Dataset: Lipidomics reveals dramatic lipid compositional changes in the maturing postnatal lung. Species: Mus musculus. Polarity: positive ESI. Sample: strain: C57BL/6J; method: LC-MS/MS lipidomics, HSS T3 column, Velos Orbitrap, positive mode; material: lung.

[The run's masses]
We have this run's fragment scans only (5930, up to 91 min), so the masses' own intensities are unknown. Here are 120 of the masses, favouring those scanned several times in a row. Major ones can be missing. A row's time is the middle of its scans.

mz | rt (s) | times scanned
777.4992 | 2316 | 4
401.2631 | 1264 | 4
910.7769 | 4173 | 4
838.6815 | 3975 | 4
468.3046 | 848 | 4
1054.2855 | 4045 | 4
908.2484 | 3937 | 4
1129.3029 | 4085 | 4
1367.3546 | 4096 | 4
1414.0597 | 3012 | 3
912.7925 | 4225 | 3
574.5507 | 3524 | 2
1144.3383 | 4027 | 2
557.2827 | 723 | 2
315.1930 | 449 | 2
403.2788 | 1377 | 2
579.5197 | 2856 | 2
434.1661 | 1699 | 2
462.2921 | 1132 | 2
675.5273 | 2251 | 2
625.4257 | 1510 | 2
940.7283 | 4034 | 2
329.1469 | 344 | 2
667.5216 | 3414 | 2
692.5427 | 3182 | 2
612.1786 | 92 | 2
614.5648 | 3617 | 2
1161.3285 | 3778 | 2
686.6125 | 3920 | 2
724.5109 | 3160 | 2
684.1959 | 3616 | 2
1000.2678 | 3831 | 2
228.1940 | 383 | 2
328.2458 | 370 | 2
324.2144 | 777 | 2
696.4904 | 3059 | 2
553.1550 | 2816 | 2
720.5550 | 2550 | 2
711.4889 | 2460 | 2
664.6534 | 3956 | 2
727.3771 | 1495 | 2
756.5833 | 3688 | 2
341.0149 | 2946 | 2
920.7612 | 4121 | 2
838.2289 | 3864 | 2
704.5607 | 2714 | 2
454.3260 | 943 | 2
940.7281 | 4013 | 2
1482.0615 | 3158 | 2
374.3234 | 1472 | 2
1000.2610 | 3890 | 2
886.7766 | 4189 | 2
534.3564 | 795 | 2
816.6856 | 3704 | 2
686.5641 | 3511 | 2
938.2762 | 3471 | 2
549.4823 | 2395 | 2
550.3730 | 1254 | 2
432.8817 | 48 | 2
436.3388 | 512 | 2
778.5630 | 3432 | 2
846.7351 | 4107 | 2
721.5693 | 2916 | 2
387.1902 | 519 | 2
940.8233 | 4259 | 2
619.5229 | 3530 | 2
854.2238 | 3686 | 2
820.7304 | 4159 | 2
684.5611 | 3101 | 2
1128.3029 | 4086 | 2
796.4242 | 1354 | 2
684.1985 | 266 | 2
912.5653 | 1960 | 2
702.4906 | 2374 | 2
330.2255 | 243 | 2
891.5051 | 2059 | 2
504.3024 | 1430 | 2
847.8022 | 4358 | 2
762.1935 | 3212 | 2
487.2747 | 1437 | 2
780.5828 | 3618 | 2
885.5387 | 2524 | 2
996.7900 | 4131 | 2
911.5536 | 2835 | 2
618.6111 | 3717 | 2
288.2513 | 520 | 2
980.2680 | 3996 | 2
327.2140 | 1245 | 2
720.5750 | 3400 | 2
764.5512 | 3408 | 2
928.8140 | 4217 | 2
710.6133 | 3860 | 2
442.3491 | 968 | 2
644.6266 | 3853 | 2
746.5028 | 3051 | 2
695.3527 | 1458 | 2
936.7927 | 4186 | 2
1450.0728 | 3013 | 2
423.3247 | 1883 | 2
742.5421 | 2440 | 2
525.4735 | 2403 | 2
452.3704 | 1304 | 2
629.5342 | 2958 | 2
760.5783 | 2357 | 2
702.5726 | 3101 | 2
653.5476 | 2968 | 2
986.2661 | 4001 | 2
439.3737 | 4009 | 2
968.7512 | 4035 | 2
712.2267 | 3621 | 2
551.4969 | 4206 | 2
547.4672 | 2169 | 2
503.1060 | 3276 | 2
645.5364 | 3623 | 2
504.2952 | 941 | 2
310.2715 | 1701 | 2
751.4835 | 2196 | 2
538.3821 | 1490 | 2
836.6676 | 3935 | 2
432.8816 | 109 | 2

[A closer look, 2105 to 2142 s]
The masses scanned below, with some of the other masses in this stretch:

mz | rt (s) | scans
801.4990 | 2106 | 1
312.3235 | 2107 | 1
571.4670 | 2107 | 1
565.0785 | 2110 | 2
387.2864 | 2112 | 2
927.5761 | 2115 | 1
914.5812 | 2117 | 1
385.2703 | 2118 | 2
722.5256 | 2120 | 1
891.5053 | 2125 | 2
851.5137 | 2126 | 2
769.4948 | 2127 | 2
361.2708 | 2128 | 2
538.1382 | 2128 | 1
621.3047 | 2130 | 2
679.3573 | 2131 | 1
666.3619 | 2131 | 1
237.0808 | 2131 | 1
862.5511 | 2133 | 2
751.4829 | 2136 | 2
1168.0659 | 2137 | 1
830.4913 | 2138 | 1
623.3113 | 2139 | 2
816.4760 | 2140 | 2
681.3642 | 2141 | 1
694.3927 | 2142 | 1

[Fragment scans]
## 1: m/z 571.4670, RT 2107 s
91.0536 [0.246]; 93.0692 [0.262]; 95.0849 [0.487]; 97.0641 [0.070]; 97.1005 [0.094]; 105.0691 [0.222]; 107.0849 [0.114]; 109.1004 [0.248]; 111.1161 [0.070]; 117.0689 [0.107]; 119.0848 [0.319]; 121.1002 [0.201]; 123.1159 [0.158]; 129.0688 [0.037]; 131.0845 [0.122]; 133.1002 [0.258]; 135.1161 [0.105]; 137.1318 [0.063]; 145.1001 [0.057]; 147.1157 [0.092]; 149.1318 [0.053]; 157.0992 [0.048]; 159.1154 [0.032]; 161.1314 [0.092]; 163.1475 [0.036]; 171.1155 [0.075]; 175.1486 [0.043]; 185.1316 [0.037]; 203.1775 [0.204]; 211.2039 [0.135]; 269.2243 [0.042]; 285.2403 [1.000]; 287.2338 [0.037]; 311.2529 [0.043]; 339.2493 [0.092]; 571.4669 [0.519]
Ion formula C37H63O4+; adduct and structure open. Confidence 0.98. Likely class: Glycerolipids.
Annotated peaks: 91.0536 C7H7+; 93.0692 C7H9+; 95.0849 C7H11+; 97.0641 C6H9O+; 97.1005 C7H13+; 105.0691 C8H9+; 107.0849 C8H11+; 109.1004 C8H13+; 111.1161 C8H15+; 117.0689 C9H9+; 119.0848 C9H11+; 121.1002 C9H13+; 123.1159 C9H15+; 131.0845 C10H11+; 133.1002 C10H13+; 135.1161 C10H15+; 137.1318 C10H17+; 145.1001 C11H13+; 147.1157 C11H15+; 149.1318 C11H17+; 157.0992 C12H13+; 161.1314 C12H17+; 171.1155 C13H15+; 203.1775 C15H23+; 211.2039 C14H27O+; 269.2243 C20H29+; 285.2403 C17H33O3+; 339.2493 C20H35O4+; 571.4669 precursor

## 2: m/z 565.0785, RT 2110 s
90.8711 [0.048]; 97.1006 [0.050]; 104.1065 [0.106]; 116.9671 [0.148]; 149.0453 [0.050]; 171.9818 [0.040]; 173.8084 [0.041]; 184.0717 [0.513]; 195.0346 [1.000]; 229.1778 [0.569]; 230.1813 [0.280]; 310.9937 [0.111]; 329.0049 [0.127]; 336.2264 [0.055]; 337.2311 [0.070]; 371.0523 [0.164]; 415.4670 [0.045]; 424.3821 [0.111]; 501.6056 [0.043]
Small ions: 104.1065 C5H14NO+. Candidate ion formulas, none certain: C16H27N2O16P2+, score 0.20. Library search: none.

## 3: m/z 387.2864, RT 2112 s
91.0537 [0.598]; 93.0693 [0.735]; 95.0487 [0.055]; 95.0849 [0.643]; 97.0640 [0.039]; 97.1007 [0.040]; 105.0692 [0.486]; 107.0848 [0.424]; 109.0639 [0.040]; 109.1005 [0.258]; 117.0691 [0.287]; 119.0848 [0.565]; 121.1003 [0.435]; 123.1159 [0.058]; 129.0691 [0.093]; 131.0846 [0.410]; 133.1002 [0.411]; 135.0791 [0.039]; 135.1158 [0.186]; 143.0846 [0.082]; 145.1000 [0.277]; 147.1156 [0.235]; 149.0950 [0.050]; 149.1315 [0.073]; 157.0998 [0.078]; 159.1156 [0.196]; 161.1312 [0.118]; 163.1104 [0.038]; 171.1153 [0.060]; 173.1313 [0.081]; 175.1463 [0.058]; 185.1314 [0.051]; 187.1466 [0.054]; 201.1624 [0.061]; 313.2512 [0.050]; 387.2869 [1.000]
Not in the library, but it fragments like *OCC1CO1 with * = one 20:4 acyl chain offset by +26.0157 = +C2H2. That gives C25H38O3 ([M+H]+). Most simply C2H2 more (two carbons and a double bond), position undetermined. The link is tentative.
Annotated peaks: 91.0537 C7H7+; 93.0693 C7H9+; 95.0487 C6H7O+; 95.0849 C7H11+; 97.0640 C6H9O+; 105.0692 C8H9+; 107.0848 C8H11+; 109.0639 C7H9O+; 109.1005 C8H13+; 117.0691 C9H9+; 119.0848 C9H11+; 121.1003 C9H13+; 123.1159 C9H15+; 129.0691 C10H9+; 131.0846 C10H11+; 133.1002 C10H13+; 135.0791 C9H11O+; 135.1158 C10H15+; 143.0846 C11H11+; 145.1000 C11H13+; 147.1156 C11H15+; 149.0950 C10H13O+; 149.1315 C11H17+; 157.0998 C12H13+; 159.1156 C12H15+; 161.1312 C12H17+; 171.1153 C13H15+; 173.1313 C13H17+; 175.1463 C13H19+; 185.1314 C14H17+; 187.1466 C14H19+; 201.1624 C15H21+; 387.2869 precursor

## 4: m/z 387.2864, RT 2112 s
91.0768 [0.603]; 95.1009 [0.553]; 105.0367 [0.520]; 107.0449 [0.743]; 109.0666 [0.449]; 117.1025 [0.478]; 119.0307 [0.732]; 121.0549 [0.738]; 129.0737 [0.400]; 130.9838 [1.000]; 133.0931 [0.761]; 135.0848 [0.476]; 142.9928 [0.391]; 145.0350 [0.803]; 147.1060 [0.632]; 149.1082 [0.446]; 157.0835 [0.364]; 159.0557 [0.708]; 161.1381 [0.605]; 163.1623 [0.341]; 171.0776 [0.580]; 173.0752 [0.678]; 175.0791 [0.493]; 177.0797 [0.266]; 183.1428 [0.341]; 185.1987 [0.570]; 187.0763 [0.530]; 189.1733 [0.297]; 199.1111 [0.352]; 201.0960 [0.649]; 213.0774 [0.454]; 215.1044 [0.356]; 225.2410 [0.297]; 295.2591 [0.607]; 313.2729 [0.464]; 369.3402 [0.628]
Ion formula C25H39O3+; adduct and structure open. A better scan would help confirm this. Some main peaks are unassigned, so the spectrum may be mixed.

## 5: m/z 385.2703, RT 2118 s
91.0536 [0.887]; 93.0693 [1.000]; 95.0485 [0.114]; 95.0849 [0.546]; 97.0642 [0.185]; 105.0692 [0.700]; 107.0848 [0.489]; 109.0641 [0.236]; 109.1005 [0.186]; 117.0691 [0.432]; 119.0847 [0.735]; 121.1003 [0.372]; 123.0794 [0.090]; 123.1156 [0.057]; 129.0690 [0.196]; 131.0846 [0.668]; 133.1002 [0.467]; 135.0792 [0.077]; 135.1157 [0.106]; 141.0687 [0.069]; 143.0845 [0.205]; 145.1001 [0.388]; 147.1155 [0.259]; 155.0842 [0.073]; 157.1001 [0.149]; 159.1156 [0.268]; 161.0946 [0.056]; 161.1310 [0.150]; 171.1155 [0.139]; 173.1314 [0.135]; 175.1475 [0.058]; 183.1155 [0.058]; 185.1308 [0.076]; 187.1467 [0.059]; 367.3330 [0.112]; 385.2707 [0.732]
Ion formula C25H37O3+; adduct and structure open. Confidence 1.00.
Annotated peaks: 91.0536 C7H7+; 93.0693 C7H9+; 95.0485 C6H7O+; 95.0849 C7H11+; 97.0642 C6H9O+; 105.0692 C8H9+; 107.0848 C8H11+; 109.0641 C7H9O+; 109.1005 C8H13+; 117.0691 C9H9+; 119.0847 C9H11+; 121.1003 C9H13+; 123.0794 C8H11O+; 123.1156 C9H15+; 129.0690 C10H9+; 131.0846 C10H11+; 133.1002 C10H13+; 135.0792 C9H11O+; 135.1157 C10H15+; 141.0687 C11H9+; 143.0845 C11H11+; 145.1001 C11H13+; 147.1155 C11H15+; 155.0842 C12H11+; 157.1001 C12H13+; 159.1156 C12H15+; 161.0946 C11H13O+; 161.1310 C12H17+; 171.1155 C13H15+; 173.1314 C13H17+; 175.1475 C13H19+; 183.1155 C14H15+; 185.1308 C14H17+; 187.1467 C14H19+; 385.2707 precursor

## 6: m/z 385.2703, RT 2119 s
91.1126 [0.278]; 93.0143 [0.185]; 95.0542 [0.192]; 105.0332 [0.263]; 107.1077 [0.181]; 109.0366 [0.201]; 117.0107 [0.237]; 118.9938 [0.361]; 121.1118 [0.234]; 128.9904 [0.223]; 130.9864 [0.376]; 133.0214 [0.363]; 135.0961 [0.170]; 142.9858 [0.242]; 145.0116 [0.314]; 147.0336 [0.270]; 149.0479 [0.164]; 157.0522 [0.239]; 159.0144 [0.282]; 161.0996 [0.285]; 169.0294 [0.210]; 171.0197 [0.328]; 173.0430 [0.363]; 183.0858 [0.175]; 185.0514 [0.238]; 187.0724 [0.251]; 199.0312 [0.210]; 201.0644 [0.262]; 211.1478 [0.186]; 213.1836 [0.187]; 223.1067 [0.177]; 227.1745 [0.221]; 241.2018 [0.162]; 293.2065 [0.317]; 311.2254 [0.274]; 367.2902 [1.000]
Ion formula C25H37O3+; adduct and structure open. A better scan would help confirm this. Some main peaks are unassigned, so the spectrum may be mixed.

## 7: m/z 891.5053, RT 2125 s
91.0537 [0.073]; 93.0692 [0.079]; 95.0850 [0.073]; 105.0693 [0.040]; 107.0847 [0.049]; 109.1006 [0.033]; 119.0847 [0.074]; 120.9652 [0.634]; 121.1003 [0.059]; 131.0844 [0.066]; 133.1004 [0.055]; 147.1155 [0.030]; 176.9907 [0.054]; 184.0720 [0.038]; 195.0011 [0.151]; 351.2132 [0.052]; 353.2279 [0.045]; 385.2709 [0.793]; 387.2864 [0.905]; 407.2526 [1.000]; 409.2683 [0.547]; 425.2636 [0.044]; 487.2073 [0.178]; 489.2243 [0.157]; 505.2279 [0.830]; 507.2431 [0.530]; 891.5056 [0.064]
C50H77NaO10P+; most likely C50H77O10P as [M+Na]+. No structure assigned. Confidence 0.80.
Annotated peaks: 91.0537 C7H7+; 93.0692 C7H9+; 95.0850 C7H11+; 107.0847 C8H11+; 119.0847 C9H11+; 121.1003 C9H13+; 131.0844 C10H11+; 133.1004 C10H13+; 176.9907 C3H7NaO5P+; 195.0011 C3H9NaO6P+; 353.2279 C18H34NaO5+; 385.2709 C25H37O3+; 387.2864 C25H39O3+; 489.2243 C30H33O6+; 505.2279 C25H39NaO7P+; 507.2431 C25H41NaO7P+; 891.5056 precursor

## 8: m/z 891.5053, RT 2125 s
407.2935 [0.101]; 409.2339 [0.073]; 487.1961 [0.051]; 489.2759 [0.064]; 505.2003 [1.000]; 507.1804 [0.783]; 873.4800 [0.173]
Ion formula probably C50H77NaO10P+. A better scan would help confirm this.

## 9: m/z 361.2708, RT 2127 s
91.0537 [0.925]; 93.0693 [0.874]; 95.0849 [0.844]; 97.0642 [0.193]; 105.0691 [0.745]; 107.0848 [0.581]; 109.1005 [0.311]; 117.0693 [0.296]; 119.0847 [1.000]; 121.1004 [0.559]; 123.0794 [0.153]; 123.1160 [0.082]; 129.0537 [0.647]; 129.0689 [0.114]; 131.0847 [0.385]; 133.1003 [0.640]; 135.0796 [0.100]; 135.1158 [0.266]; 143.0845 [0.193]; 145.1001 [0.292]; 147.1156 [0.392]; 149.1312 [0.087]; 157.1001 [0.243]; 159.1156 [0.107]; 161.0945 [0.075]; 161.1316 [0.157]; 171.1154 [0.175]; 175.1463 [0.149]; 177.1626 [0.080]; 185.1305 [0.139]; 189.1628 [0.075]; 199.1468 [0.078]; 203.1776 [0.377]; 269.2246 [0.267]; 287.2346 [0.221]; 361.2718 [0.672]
Ion formula C23H37O3+; adduct and structure open. Confidence 1.00.
Annotated peaks: 91.0537 C7H7+; 93.0693 C7H9+; 95.0849 C7H11+; 97.0642 C6H9O+; 105.0691 C8H9+; 107.0848 C8H11+; 109.1005 C8H13+; 117.0693 C9H9+; 119.0847 C9H11+; 121.1004 C9H13+; 123.0794 C8H11O+; 123.1160 C9H15+; 129.0537 C6H9O3+; 129.0689 C10H9+; 131.0847 C10H11+; 133.1003 C10H13+; 135.0796 C9H11O+; 135.1158 C10H15+; 143.0845 C11H11+; 145.1001 C11H13+; 147.1156 C11H15+; 149.1312 C11H17+; 157.1001 C12H13+; 159.1156 C12H15+; 161.0945 C11H13O+; 161.1316 C12H17+; 171.1154 C13H15+; 175.1463 C13H19+; 177.1626 C13H21+; 185.1305 C14H17+; 189.1628 C14H21+; 199.1468 C15H19+; 203.1776 C15H23+; 269.2246 C20H29+ (loss of C3H8O3); 287.2346 C20H31O+ (loss of C3H6O2); 361.2718 precursor

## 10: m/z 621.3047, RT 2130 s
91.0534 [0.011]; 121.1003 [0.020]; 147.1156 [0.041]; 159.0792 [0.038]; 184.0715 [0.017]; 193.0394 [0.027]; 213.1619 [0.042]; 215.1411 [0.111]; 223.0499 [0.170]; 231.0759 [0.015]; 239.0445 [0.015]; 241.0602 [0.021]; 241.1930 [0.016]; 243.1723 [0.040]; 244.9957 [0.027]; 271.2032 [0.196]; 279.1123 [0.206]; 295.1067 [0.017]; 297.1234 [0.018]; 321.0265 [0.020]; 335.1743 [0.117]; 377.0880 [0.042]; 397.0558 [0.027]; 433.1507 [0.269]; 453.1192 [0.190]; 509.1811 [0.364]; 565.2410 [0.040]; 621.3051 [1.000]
C33H51O7P2+; most likely C33H50O7P2 as [M+H]+. No structure assigned. Confidence 0.96.
Annotated peaks: 121.1003 C9H13+; 147.1156 C11H15+; 159.0792 C11H11O+; 213.1619 C16H21+; 215.1411 C15H19O+; 223.0499 C11H12O3P+; 231.0759 C10H16O4P+; 239.0445 C11H12O4P+; 241.0602 C11H14O4P+; 241.1930 C18H25+; 243.1723 C17H23O+; 244.9957 C5H11O7P2+; 271.2032 C19H27O+; 279.1123 C15H20O3P+; 295.1067 C15H20O4P+; 297.1234 C15H22O4P+; 321.0265 C11H15O7P2+; 335.1743 C19H28O3P+; 377.0880 C15H23O7P2+; 397.0558 C17H19O7P2+; 433.1507 C19H31O7P2+; 453.1192 C21H27O7P2+; 509.1811 C25H35O7P2+; 621.3051 precursor

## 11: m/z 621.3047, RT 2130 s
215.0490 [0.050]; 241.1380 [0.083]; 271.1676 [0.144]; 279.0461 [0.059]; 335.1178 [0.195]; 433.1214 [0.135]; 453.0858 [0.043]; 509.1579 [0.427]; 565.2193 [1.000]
Ion formula C33H51O7P2+; adduct and structure open. A better scan would help confirm this. Some main peaks are unassigned, so the spectrum may be mixed.

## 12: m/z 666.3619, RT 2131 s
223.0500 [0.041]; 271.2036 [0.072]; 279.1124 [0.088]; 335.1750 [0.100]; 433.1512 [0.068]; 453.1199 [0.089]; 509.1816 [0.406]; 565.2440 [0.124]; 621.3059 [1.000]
Precursor loses C2H7N to 621.3059. Candidate ion formulas, none certain: C29H57NNaO14+, score 0.18. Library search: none.

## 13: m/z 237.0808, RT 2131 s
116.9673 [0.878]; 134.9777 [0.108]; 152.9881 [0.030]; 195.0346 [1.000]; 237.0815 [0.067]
Reads as inorganic or metal-containing ion. Confidence 0.93.

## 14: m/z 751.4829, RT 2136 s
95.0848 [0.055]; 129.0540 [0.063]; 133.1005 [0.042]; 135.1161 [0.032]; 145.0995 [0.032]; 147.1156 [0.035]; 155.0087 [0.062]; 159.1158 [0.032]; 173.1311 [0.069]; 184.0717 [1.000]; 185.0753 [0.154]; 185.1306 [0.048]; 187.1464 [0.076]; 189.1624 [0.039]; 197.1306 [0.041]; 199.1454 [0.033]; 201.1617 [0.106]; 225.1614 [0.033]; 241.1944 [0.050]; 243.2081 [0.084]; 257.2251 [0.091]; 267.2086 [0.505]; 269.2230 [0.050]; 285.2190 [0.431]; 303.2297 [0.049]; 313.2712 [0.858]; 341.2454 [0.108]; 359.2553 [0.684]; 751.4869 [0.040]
Small ions: 173.1311 C13H17+, 129.0540 C6H9O3+, 95.0848 C7H11+. Candidate ion formulas, none certain: C44H67N2O8+, score 0.14. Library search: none.

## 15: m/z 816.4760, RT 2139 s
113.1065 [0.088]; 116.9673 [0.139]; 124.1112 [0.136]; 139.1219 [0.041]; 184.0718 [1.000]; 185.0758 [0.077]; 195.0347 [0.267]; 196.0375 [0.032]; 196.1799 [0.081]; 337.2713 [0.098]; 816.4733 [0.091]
Small ions: 124.1112 C8H14N+, 113.1065 C6H13N2+. Formula: undetermined. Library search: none.

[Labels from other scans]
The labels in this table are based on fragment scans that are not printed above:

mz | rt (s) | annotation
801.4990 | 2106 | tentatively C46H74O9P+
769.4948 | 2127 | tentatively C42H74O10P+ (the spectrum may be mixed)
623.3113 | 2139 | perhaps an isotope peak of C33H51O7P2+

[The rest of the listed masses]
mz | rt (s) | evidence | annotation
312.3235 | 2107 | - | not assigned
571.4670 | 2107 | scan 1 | C37H63O4+
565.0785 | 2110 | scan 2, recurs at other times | not assigned (perhaps background, or a peak's tail)
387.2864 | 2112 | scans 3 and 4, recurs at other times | probably C25H38O3 [M+H]+ (perhaps background, or a peak's tail)
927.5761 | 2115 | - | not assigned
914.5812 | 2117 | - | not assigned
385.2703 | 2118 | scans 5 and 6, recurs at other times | C25H37O3+ (perhaps background, or a peak's tail)
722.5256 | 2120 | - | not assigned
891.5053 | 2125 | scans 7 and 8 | probably C50H77O10P [M+Na]+
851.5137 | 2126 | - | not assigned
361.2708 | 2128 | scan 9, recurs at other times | C23H37O3+ (perhaps background, or a peak's tail)
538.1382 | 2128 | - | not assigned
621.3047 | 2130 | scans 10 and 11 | probably C33H50O7P2 [M+H]+
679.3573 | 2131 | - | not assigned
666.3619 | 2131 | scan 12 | not assigned
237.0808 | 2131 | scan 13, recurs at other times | probably an inorganic or metal-containing ion (perhaps background, or a peak's tail)
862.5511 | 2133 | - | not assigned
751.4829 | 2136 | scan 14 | not assigned
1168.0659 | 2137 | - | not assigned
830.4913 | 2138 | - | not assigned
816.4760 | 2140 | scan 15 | not assigned
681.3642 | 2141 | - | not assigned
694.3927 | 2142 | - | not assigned